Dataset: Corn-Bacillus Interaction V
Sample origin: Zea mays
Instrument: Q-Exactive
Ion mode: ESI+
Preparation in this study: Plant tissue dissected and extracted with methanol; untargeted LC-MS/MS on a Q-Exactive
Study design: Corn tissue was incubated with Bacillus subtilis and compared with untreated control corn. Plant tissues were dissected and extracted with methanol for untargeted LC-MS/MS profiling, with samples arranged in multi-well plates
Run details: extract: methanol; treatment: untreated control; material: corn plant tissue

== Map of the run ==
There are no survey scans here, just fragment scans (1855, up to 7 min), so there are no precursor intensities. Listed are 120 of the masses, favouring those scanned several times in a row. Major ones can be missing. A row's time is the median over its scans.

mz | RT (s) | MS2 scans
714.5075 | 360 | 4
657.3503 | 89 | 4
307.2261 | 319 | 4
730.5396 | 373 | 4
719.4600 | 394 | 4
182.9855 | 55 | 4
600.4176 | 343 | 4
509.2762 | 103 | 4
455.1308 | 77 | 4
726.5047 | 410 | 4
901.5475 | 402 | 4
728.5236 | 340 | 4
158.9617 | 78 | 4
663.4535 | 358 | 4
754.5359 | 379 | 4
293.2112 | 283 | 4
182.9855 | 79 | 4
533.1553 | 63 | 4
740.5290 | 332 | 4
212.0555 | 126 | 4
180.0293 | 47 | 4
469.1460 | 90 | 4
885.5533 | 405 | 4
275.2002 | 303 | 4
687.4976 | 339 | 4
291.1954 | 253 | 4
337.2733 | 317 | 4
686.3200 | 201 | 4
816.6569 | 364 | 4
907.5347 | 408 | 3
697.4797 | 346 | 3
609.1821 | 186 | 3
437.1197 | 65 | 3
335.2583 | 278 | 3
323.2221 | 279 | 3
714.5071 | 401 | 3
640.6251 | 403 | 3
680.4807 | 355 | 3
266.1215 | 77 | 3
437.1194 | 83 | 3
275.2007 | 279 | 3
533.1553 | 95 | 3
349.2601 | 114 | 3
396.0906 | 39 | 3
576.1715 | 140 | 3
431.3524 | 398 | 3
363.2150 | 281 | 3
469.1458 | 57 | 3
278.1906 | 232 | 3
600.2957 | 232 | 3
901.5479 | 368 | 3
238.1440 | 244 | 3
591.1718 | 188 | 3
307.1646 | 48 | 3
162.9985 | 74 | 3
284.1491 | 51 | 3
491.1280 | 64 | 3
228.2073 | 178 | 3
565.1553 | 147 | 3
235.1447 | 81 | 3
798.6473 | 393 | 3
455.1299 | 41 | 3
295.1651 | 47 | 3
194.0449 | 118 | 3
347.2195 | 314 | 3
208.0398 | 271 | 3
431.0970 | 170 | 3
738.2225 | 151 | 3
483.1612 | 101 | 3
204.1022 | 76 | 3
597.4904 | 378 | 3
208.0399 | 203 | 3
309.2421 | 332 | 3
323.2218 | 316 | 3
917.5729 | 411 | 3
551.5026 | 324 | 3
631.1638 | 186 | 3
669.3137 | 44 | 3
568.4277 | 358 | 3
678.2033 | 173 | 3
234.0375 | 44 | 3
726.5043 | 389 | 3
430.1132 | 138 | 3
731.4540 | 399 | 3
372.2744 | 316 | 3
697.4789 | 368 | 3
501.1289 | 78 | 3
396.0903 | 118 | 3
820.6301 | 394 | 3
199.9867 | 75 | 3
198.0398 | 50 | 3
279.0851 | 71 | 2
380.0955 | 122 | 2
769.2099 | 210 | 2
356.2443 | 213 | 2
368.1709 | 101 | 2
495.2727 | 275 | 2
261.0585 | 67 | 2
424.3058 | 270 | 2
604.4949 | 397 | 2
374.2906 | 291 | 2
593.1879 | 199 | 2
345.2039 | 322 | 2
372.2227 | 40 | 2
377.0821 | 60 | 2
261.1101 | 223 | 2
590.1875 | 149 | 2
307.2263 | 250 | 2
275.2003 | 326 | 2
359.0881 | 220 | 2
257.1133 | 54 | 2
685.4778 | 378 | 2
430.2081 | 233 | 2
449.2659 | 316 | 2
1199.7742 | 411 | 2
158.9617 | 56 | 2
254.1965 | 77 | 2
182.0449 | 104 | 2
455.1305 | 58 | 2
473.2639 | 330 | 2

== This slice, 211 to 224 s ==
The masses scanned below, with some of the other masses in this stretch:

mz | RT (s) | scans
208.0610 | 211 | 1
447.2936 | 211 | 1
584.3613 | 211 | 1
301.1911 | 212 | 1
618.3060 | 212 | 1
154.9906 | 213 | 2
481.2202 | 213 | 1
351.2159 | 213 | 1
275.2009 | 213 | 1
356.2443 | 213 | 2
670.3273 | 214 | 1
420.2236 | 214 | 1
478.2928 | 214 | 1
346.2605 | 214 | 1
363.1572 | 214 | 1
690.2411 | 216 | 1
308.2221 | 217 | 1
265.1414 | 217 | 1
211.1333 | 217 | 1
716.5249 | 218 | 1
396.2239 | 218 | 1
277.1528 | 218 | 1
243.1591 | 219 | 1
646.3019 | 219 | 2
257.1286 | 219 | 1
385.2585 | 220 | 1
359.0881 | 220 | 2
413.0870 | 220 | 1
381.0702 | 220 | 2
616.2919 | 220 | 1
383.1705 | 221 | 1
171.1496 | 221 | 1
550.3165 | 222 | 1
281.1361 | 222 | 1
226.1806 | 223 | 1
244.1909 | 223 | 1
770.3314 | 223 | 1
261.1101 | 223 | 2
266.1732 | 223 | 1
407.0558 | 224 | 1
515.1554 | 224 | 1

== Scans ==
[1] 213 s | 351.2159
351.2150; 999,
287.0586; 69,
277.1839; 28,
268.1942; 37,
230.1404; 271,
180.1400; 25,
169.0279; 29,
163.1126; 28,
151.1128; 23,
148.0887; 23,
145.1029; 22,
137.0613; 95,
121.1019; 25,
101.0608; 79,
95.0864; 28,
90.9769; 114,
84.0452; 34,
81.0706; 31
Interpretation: Tentative composition C18H32NaO5+. This ion alone may not settle the call.

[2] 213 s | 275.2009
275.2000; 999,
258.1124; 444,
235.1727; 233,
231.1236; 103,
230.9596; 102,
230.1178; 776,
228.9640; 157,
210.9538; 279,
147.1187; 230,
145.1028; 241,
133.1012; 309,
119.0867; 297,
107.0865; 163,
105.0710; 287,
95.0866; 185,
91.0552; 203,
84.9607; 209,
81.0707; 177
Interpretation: Ion formula C18H27O2+; adduct and structure open. A better scan would help confirm this. Much of the strong signal is not assigned to this ion.

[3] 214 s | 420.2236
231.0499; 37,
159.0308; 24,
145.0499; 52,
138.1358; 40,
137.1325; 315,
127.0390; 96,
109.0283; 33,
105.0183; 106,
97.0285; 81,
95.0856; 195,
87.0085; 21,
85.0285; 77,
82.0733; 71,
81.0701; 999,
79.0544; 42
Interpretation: C19H34NO9+; most likely C19H30O9 as [M+NH4]+. No structure assigned.
Structure candidates for C19H30O9 [M+NH4]+, most likely first: C=CC(C)(CCC=C(C)C)OC1OC(COC(=O)CC(=O)O)C(O)C(O)C1O, p=0.44; CC(C)=CCCC(C)=CCOC1OC(COC(=O)CC(=O)O)C(O)C(O)C1O, p=0.33; other, p=0.23
Peaks: 145.0499 = C6H9O4+; 137.1325 = C10H17+; 127.0390 = C6H7O3+; 105.0183 = C3H5O4+; 97.0285 = C5H5O2+; 95.0856 = C7H11+; 85.0285 = C4H5O2+; 81.0701 = C6H9+; 79.0544 = C6H7+

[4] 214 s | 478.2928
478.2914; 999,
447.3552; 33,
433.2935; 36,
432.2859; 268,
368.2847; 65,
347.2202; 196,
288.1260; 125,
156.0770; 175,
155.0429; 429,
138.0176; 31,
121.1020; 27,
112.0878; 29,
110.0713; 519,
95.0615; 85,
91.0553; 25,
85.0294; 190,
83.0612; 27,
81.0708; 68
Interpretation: By mass alone: 156.0770 C6H10N3O2+, 110.0713 C5H8N3+.

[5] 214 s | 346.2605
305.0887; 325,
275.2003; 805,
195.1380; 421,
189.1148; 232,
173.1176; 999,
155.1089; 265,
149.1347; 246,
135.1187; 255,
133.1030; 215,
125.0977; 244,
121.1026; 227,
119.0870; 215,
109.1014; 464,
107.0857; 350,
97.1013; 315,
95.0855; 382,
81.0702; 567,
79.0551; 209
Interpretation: Ion formula C18H36NO5+; adduct and structure open.
Peaks: 275.2003 = C18H27O2+; 189.1148 = C12H15NO+•; 173.1176 = C9H17O3+; 109.1014 = C8H13+; 107.0857 = C8H11+; 97.1013 = C7H13+; 95.0855 = C7H11+; 81.0702 = C6H9+; 79.0551 = C6H7+

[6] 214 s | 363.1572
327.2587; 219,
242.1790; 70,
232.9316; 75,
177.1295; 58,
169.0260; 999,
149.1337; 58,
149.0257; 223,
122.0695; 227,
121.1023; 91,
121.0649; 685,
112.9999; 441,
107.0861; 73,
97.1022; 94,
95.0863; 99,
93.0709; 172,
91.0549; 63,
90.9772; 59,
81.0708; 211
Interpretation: By mass alone: 121.0649 C8H9O+, 107.0861 C8H11+, 95.0863 C7H11+, 91.0549 C7H7+.

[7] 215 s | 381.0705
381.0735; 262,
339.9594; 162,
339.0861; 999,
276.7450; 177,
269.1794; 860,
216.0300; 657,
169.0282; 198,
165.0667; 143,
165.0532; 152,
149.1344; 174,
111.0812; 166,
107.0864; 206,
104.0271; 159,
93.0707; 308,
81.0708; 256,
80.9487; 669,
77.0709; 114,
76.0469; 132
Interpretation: By mass alone: 111.0812 C7H11O+, 77.0709 C2H9N2O+.

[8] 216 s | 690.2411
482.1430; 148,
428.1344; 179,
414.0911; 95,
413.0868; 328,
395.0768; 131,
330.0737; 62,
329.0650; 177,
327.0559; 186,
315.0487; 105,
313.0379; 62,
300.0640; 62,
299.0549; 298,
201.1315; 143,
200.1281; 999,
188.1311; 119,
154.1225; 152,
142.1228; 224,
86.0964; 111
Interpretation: By mass alone: 154.1225 C9H16NO+, 142.1228 C8H16NO+, 86.0964 C5H12N+.

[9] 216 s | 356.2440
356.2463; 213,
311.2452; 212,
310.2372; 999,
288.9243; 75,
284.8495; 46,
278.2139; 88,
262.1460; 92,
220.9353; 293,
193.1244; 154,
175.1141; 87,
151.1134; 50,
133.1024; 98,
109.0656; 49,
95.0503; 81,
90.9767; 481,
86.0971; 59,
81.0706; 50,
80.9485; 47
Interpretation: By mass alone: 86.0971 C5H12N+, 81.0706 C6H9+.

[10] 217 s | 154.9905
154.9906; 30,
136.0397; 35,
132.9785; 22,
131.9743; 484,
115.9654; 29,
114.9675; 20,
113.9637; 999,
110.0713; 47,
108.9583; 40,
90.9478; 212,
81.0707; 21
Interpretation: Reads as inorganic or metal-containing ion.

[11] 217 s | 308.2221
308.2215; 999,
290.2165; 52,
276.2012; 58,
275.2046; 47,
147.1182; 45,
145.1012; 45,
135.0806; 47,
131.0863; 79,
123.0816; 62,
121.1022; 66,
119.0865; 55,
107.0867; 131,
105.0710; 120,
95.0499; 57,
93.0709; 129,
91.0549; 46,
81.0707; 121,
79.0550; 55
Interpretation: Ion formula C18H30NO3+; adduct and structure open.
Peaks: 308.2215 = C18H30NO3+ (precursor); 145.1012 = C11H13+; 135.0806 = C9H11O+; 131.0863 = C10H11+; 121.1022 = C9H13+; 119.0865 = C9H11+; 95.0499 = C6H7O+; 93.0709 = C7H9+; 91.0549 = C7H7+; 81.0707 = C6H9+; 79.0550 = C6H7+

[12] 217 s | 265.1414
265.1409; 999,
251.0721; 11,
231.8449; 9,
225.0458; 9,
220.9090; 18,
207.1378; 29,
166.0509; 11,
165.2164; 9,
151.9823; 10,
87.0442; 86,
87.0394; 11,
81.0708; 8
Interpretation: C13H22NaO4+; most likely C13H22O4 as [M+Na]+. No structure assigned. This ion alone may not settle the call.
Peaks: 265.1409 = C13H22NaO4+ (precursor); 207.1378 = C13H19O2+; 87.0442 = C4H7O2+; 81.0708 = C6H9+

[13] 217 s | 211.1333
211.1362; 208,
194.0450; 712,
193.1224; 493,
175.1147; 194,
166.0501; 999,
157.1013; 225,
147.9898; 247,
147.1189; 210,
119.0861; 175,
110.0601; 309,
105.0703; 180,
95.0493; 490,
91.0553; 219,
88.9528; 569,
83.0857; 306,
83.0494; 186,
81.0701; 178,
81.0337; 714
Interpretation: Ion formula C12H19O3+; adduct and structure open.

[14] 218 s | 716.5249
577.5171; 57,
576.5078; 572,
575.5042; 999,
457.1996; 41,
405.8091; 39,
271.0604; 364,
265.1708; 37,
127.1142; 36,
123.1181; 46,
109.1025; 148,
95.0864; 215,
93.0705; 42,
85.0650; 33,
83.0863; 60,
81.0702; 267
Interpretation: PE 34:2, C39H74NO8P, [M+H]+; phosphatidylethanolamine by its class-specific fragments.
Peaks: 577.5171 = C37H69O4+; 575.5042 = C37H67O4+; 95.0864 = C7H11+; 93.0705 = C7H9+; 83.0863 = C6H11+; 81.0702 = C6H9+

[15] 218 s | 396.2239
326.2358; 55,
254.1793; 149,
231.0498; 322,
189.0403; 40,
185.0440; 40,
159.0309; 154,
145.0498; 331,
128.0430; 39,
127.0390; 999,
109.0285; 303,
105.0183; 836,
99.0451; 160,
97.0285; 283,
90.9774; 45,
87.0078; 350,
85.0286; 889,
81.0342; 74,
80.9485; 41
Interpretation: C17H34NO9+; most likely C17H30O9 as [M+NH4]+. No structure assigned.
Structure candidates for C17H30O9 [M+NH4]+, most likely first: CCCCCCCCOC1OC(COC(=O)CC(=O)O)C(O)C(O)C1O (in silico), p=0.17; other, p=0.83
Peaks: 185.0440 = C8H9O5+; 159.0309 = C9H5NO2+•; 145.0498 = C6H9O4+; 127.0390 = C6H7O3+; 109.0285 = C6H5O2+; 105.0183 = C3H5O4+; 97.0285 = C5H5O2+; 87.0078 = C3H3O3+; 85.0286 = C4H5O2+; 81.0342 = C5H5O+

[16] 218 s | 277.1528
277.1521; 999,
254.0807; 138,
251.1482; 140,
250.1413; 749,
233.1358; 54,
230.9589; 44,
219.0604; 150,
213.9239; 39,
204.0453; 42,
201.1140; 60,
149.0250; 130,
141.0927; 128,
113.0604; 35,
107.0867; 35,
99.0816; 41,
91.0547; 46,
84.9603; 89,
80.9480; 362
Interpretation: Precursor loses HCN to 250.1413. By mass alone: 91.0547 C7H7+.

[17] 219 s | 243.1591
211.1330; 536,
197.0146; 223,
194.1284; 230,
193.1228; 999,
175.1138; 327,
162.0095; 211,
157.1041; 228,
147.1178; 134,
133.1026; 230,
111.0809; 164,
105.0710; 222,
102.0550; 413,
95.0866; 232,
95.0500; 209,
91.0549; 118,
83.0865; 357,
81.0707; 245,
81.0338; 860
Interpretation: Appears at about the same time as scan 12, and the two masses fit one molecule, C13H22O4, as [M+Na]+ there and [M+H]+ here. That would make the ion C13H23O4+.
Peaks: 211.1330 = C12H19O3+; 193.1228 = C12H17O2+; 147.1178 = C11H15+; 111.0809 = C7H11O+; 95.0500 = C6H7O+; 91.0549 = C7H7+; 83.0865 = C6H11+; 81.0707 = C6H9+; 81.0338 = C5H5O+

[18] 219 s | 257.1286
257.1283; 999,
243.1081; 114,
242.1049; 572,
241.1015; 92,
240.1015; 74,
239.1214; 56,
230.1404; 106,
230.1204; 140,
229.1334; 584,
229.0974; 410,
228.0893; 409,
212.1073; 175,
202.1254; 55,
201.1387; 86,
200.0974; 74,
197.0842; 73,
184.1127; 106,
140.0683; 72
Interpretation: Ion formula C15H17N2O2+; adduct and structure open.
Peaks: 257.1283 = C15H17N2O2+ (precursor); 242.1049 = C14H14N2O2+•; 240.1015 = C15H14NO2+; 229.1334 = C14H17N2O+; 229.0974 = C13H13N2O2+; 228.0893 = C13H12N2O2+•; 212.1073 = C14H14NO+; 201.1387 = C13H17N2+; 197.0842 = C13H11NO+•; 184.1127 = C13H14N+

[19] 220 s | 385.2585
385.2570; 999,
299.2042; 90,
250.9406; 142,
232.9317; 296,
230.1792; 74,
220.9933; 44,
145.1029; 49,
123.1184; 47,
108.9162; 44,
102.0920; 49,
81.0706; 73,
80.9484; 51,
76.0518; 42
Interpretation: Ion formula C21H37O6+; adduct and structure open. A better scan would help confirm this.

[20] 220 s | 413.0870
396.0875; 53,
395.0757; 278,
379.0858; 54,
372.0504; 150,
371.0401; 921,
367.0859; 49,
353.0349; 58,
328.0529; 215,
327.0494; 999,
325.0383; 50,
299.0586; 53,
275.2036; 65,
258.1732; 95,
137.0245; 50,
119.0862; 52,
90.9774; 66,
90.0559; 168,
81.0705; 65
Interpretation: C21H17O9+; most likely C21H16O9 as [M+H]+. No structure assigned. A better scan would help confirm this.
Peaks: 395.0757 = C21H15O8+; 371.0401 = C18H11O9+; 327.0494 = C17H11O7+; 119.0862 = C9H11+; 81.0705 = C6H9+

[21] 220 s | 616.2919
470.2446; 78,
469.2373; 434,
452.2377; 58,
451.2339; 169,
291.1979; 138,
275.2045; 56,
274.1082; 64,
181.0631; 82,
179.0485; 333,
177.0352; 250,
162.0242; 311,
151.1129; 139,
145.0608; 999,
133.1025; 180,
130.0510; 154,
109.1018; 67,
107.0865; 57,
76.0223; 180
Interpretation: By mass alone: 145.0608 C5H9N2O3+, 109.1018 C8H13+.

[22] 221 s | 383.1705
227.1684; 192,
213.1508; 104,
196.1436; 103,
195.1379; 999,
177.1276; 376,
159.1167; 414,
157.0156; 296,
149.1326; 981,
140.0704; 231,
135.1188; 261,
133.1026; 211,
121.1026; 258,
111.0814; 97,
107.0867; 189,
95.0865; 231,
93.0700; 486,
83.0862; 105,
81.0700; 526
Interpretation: By mass alone: 159.1167 C12H15+, 149.1326 C11H17+, 93.0700 C7H9+, 83.0862 C6H11+, 81.0700 C6H9+.

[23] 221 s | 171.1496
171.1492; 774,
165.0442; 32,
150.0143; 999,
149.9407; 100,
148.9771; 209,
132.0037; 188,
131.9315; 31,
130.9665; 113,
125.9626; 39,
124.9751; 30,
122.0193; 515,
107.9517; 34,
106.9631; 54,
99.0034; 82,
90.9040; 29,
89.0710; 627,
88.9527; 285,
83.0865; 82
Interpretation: Tentative composition C9H19N2O+. This spectrum alone may not be enough to confirm it. Much of the strong signal is not assigned to this ion.

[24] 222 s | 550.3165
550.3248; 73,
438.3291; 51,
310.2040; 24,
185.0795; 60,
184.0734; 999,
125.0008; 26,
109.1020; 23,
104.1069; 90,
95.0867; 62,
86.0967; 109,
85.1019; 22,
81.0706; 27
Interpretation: C26H49NO9P+; most likely C26H48NO9P as [M+H]+. No structure assigned.
Peaks: 184.0734 = C5H15NO4P+; 104.1069 = C5H14NO+; 86.0967 = C5H12N+

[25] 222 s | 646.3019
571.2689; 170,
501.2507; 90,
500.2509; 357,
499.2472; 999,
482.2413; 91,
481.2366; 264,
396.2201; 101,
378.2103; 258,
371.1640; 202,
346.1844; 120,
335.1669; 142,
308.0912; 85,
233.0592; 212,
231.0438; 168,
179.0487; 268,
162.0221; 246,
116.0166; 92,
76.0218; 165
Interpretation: Precursor loses C2H5NO2 to 571.2689.

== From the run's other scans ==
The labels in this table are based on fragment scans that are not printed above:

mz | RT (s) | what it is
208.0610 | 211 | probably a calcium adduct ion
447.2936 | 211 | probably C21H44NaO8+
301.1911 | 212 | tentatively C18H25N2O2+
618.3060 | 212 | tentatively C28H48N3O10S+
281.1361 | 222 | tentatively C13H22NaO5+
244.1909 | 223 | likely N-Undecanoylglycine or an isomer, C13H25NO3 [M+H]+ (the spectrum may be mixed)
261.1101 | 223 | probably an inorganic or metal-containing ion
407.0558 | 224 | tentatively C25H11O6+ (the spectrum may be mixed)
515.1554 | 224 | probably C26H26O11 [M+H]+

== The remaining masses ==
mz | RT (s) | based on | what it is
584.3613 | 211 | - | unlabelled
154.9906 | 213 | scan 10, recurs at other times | probably an inorganic or metal-containing ion (perhaps background, or a peak's tail)
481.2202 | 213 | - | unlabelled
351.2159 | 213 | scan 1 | tentatively C18H32NaO5+
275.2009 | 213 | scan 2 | probably C18H27O2+ (the spectrum may be mixed)
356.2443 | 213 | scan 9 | unlabelled
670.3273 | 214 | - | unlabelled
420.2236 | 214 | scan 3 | probably C19H30O9 [M+NH4]+
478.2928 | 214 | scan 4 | unlabelled
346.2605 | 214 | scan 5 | C18H36NO5+
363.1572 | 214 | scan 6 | unlabelled
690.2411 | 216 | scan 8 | unlabelled
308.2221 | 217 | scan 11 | C18H30NO3+
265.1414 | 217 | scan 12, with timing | probably [M+Na]+ of the molecule that gives 243.1591 (C13H22O4)
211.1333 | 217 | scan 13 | probably C12H19O3+
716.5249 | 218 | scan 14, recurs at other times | PE 34:2, C39H74NO8P [M+H]+ (perhaps background, or a peak's tail)
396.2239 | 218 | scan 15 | probably C17H30O9 [M+NH4]+
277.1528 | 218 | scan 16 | unlabelled
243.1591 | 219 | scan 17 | probably C13H22O4 [M+H]+
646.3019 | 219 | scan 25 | unlabelled
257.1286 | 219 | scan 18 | C15H17N2O2+
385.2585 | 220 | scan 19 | probably C21H37O6+
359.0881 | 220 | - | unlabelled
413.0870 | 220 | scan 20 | probably C21H16O9 [M+H]+
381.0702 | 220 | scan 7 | unlabelled
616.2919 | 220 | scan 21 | unlabelled
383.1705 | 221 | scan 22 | unlabelled
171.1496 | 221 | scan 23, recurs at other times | tentatively C9H19N2O+ (the spectrum may be mixed) (perhaps background, or a peak's tail)
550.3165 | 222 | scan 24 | probably C26H48NO9P [M+H]+
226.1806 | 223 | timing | probably [M+H-H2O]+ of the molecule that gives 244.1909 (likely N-Undecanoylglycine or an isomer)
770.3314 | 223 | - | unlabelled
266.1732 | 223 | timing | probably [M+Na]+ of the molecule that gives 244.1909 (likely N-Undecanoylglycine or an isomer)

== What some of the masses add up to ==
- At 219 s, 2 masses probably come from one molecule, C13H22O4: 243.1591 [M+H]+ and 265.1414 [M+Na]+.
- At 223 s, 3 masses probably come from one molecule, likely N-Undecanoylglycine or an isomer (C13H25NO3): 244.1909 [M+H]+, 266.1732 [M+Na]+ and 226.1806 [M+H-H2O]+.